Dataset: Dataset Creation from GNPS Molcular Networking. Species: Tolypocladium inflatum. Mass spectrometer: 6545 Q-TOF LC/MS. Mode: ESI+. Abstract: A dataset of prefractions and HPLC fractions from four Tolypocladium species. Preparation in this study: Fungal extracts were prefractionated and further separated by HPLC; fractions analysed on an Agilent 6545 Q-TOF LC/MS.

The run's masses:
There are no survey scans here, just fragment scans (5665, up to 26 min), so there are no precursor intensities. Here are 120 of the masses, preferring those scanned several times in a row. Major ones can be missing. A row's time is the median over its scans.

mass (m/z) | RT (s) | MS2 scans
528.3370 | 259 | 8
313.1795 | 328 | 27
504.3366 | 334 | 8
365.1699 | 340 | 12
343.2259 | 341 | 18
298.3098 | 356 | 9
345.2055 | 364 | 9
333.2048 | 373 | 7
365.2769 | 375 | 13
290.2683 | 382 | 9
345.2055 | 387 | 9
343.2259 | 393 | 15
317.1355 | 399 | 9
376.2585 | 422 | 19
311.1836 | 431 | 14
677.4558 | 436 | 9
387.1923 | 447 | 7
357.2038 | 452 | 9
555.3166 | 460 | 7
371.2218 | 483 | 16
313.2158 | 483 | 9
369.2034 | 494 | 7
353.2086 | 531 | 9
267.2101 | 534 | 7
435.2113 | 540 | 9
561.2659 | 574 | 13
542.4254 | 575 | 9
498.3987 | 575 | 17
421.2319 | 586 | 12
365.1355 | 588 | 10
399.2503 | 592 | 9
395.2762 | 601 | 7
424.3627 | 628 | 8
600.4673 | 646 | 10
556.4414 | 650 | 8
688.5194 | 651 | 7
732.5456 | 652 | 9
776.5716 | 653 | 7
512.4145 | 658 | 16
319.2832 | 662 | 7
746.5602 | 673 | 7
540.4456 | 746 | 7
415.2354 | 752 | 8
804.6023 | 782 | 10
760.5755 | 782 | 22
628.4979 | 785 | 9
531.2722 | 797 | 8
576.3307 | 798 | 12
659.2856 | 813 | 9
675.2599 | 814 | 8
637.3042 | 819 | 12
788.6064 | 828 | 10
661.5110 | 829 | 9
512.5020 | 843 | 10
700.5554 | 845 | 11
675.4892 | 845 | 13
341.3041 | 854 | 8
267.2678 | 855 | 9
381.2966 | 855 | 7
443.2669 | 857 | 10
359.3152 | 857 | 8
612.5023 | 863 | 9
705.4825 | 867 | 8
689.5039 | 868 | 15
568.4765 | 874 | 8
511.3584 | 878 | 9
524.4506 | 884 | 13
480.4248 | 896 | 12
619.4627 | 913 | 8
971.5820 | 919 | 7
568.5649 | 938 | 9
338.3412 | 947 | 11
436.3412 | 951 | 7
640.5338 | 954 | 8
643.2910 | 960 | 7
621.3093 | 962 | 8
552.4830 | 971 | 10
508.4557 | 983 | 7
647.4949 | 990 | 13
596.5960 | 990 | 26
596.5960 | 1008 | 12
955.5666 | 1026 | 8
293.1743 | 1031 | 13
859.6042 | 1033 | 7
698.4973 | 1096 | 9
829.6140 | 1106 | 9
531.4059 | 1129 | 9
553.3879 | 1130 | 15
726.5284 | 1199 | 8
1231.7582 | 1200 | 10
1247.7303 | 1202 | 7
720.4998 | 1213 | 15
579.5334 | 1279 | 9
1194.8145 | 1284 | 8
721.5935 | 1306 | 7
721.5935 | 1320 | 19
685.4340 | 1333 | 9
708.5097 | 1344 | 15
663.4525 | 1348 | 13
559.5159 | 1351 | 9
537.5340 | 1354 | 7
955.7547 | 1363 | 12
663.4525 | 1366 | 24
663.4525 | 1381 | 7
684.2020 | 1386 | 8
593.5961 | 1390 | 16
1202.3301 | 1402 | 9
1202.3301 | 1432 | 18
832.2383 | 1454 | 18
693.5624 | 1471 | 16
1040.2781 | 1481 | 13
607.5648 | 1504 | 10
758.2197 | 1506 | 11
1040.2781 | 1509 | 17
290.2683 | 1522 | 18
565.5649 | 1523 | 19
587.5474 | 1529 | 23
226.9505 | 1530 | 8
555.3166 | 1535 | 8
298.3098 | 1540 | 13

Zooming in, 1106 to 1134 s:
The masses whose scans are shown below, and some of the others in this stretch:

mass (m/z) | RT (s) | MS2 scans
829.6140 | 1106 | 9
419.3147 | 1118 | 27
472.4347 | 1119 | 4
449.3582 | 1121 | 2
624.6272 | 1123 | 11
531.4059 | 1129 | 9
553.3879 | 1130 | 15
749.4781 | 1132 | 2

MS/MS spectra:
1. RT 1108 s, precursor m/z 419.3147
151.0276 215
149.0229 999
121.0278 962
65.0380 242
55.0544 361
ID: Ion C26H43O4+, likely [M+H]+ of C26H42O4; structure open.
Chance of each structure for C26H42O4 [M+H]+:
- Diisononyl phthalate, CC(C)CCCCCCOC(=O)c1ccccc1C(=O)OCCCCCCC(C)C: 14%
- Octyl decyl phthalate, CCCCCCCCCCOC(=O)c1ccccc1C(=O)OCCCCCCCC: 10%
- Dinonyl phthalate, CCCCCCCCCOC(=O)c1ccccc1C(=O)OCCCCCCCCC: 4%
- 1-O-heptyl 2-O-undecyl benzene-1,2-dicarboxylate, CCCCCCCCCCCOC(=O)c1ccccc1C(=O)OCCCCCCC: 4%
- not listed: 68%

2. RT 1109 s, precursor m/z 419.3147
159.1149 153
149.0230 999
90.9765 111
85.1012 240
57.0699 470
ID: Tentatively Diisononyl phthalate, CC(C)CCCCCCOC(=O)c1ccccc1C(=O)OCCCCCCC(C)C or a related isomer (C26H42O4, [M+H]+).
Chance of each structure for C26H42O4 [M+H]+:
- Diisononyl phthalate, CC(C)CCCCCCOC(=O)c1ccccc1C(=O)OCCCCCCC(C)C: 16%
- Bis(3,5,5-trimethylhexyl) phthalate, CC(CCOC(=O)c1ccccc1C(=O)OCCC(C)CC(C)(C)C)CC(C)(C)C: 5%
- not listed: 79%

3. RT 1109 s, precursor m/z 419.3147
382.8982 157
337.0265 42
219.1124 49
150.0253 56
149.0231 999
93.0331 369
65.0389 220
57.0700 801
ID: Tentatively Diisononyl phthalate, CC(C)CCCCCCOC(=O)c1ccccc1C(=O)OCCCCCCC(C)C or a related isomer (C26H42O4, [M+H]+). Likely class: Benzene and substituted derivatives.

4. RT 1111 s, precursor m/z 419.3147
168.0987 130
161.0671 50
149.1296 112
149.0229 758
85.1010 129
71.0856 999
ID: Likely Diisononyl phthalate, CC(C)CCCCCCOC(=O)c1ccccc1C(=O)OCCCCCCC(C)C or a close isomer (C26H42O4, [M+H]+).
Chance of each structure for C26H42O4 [M+H]+:
- Diisononyl phthalate, CC(C)CCCCCCOC(=O)c1ccccc1C(=O)OCCCCCCC(C)C: 20%
- Bis(3,5,5-trimethylhexyl) phthalate, CC(CCOC(=O)c1ccccc1C(=O)OCCC(C)CC(C)(C)C)CC(C)(C)C: 9%
- bis(2,4-dimethylheptyl) benzene-1,2-dicarboxylate, CCCC(C)CC(C)COC(=O)c1ccccc1C(=O)OCC(C)CC(C)CCC: 5%
- Dinonyl phthalate, CCCCCCCCCOC(=O)c1ccccc1C(=O)OCCCCCCCCC: 4%
- not listed: 62%

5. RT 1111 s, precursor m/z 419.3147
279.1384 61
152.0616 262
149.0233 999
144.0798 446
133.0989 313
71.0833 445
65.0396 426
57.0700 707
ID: Ion C26H43O4+, likely [M+H]+ of C26H42O4; structure open. Likely class: Benzene and substituted derivatives. This scan alone may not settle the call.
Chance of each structure for C26H42O4 [M+H]+:
- Diisononyl phthalate, CC(C)CCCCCCOC(=O)c1ccccc1C(=O)OCCCCCCC(C)C: 15%
- Maxacalcitol, C=C1C(=CC=C2CCCC3(C)C2CCC3C(C)OCCC(C)(C)O)CC(O)CC1O: 8%
- Octyl decyl phthalate, CCCCCCCCCCOC(=O)c1ccccc1C(=O)OCCCCCCCC: 3%
- not listed: 74%

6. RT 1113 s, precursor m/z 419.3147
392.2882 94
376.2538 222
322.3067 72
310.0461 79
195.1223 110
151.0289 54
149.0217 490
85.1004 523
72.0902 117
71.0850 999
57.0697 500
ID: Ion C26H43O4+, likely [M+H]+ of C26H42O4; structure open. Likely class: Benzene and substituted derivatives. This scan alone may not settle the call.
Chance of each structure for C26H42O4 [M+H]+:
- Diisononyl phthalate, CC(C)CCCCCCOC(=O)c1ccccc1C(=O)OCCCCCCC(C)C: 8%
- Octyl decyl phthalate, CCCCCCCCCCOC(=O)c1ccccc1C(=O)OCCCCCCCC: 4%
- CC(C)CCCCCCCCOC(=O)c1ccccc1C(=O)OCCCCC(C)C: 4%
- not listed: 84%

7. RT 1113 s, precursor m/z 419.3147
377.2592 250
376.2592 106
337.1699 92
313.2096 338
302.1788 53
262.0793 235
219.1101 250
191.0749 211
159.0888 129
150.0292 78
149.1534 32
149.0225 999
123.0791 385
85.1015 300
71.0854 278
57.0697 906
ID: Ion C26H43O4+, likely [M+H]+ of C26H42O4; structure open. Likely class: Benzene and substituted derivatives.
Chance of each structure for C26H42O4 [M+H]+:
- Diisononyl phthalate, CC(C)CCCCCCOC(=O)c1ccccc1C(=O)OCCCCCCC(C)C: 17%
- Maxacalcitol, C=C1C(=CC=C2CCCC3(C)C2CCC3C(C)OCCC(C)(C)O)CC(O)CC1O: 9%
- Octyl decyl phthalate, CCCCCCCCCCOC(=O)c1ccccc1C(=O)OCCCCCCCC: 3%
- not listed: 71%

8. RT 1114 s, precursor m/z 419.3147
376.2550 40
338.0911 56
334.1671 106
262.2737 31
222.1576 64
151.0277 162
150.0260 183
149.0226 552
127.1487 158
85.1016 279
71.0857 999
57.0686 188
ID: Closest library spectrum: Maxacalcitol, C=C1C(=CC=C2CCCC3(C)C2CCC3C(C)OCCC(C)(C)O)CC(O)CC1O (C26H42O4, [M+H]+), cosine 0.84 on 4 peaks; too weak to name it. Tentative formulas, best first: C26H43O4+ 0.79. The first would be C26H42O4 as [M+H]+. By mass alone: 127.1487 C9H19+, 85.1016 C6H13+, 71.0857 C5H11+.

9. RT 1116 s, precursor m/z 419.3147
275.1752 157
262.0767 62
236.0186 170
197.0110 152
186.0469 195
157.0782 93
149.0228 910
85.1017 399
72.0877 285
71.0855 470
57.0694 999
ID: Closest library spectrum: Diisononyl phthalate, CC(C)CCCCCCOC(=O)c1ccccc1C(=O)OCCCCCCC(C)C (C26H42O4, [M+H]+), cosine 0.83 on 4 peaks; too weak to name it. Tentative formulas, best first: C26H43O4+ 0.69. The first would be C26H42O4 as [M+H]+. By mass alone: 85.1017 C6H13+, 71.0855 C5H11+, 57.0694 C4H9+.

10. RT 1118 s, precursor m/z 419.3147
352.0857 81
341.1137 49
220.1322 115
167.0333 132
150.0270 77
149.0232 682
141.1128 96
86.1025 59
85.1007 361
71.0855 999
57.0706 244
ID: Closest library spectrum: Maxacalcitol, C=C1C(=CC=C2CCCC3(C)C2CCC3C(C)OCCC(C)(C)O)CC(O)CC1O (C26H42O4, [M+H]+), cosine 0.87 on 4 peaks; too weak to name it. Tentative formulas, best first: C26H43O4+ 0.80. The first would be C26H42O4 as [M+H]+. By mass alone: 85.1007 C6H13+, 71.0855 C5H11+, 57.0706 C4H9+.

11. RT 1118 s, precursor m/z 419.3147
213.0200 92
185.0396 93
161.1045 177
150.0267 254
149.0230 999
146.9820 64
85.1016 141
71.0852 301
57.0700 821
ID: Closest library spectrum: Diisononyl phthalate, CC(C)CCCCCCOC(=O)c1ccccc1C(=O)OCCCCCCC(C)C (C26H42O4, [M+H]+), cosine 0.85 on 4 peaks; too weak to name it. Formula: undetermined. By mass alone: 85.1016 C6H13+, 71.0852 C5H11+, 57.0700 C4H9+.

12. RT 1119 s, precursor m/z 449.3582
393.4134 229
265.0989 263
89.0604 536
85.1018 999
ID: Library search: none. Formula: undetermined. By mass alone: 89.0604 C4H9O2+, 85.1018 C6H13+.

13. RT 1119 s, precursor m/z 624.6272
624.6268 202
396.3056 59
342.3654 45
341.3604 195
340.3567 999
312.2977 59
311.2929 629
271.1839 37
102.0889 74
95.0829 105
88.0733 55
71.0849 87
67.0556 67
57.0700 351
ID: Tentatively 2-[2-hydroxyethyl(octadecyl)amino]ethyl octadecanoate, CCCCCCCCCCCCCCCCCCN(CCO)CCOC(=O)CCCCCCCCCCCCCCCCC or a related isomer (C40H81NO3, [M+H]+). Likely class: Fatty Acyls.

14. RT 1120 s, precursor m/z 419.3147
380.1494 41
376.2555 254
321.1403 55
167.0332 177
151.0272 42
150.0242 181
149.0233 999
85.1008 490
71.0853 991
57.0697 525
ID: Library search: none. Tentative formulas, best first: C26H43O4+ 0.76. The first would be C26H42O4 as [M+H]+. By mass alone: 85.1008 C6H13+, 71.0853 C5H11+, 57.0697 C4H9+.

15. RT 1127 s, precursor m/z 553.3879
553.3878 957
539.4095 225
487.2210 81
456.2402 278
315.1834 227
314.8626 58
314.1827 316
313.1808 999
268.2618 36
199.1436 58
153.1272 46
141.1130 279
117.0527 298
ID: Tentative composition C30H58NaO5S+. This scan alone may not settle the call.

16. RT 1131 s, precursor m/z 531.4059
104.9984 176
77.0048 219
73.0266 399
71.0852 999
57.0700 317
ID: The ion is C30H59O5S+. This scan alone may not settle the call.

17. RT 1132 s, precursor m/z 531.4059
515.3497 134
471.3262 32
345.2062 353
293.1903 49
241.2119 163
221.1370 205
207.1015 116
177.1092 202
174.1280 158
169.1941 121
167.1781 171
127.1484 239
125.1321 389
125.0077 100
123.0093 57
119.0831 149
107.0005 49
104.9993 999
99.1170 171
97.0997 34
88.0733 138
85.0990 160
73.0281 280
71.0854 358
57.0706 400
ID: Tentative composition C30H59O5S+.

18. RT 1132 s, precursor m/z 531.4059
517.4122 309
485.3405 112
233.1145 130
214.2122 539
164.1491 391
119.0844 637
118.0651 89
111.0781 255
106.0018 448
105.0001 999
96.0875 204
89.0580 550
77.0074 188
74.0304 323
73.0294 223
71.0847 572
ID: Likely Didodecyl 3,3'-sulphinylbispropionate, CCCCCCCCCCCCOC(=O)CC[S+]([O-])CCC(=O)OCCCCCCCCCCCC or a close isomer (C30H58O5S, [M+H]+). Some main peaks are unassigned, so the spectrum may be mixed.

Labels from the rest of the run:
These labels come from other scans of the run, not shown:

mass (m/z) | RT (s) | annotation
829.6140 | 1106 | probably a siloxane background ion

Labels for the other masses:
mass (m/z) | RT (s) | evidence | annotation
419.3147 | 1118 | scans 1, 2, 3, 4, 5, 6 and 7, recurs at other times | likely Diisononyl phthalate or an isomer, C26H42O4 [M+H]+, usually a lab contaminant (perhaps background, or a peak's tail)
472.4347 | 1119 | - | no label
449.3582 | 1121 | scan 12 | no label
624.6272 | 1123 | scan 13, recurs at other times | tentatively 2-[2-hydroxyethyl(octadecyl)amino]ethyl octadecanoate or an isomer, C40H81NO3 [M+H]+, usually a lab contaminant (perhaps background, or a peak's tail)
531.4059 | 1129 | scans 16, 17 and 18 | likely Didodecyl 3,3'-sulphinylbispropionate or an isomer, C30H58O5S [M+H]+ (the spectrum may be mixed), usually a lab contaminant
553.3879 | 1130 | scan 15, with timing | probably [M+Na]+ of the molecule that gives 531.4059 (likely Didodecyl 3,3'-sulphinylbispropionate or an isomer), usually a lab contaminant
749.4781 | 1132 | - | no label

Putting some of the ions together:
- At 1129 s, 2 masses probably come from one molecule, likely Didodecyl 3,3'-sulphinylbispropionate or an isomer (C30H58O5S), usually a lab contaminant: 531.4059 [M+H]+ and 553.3879 [M+Na]+.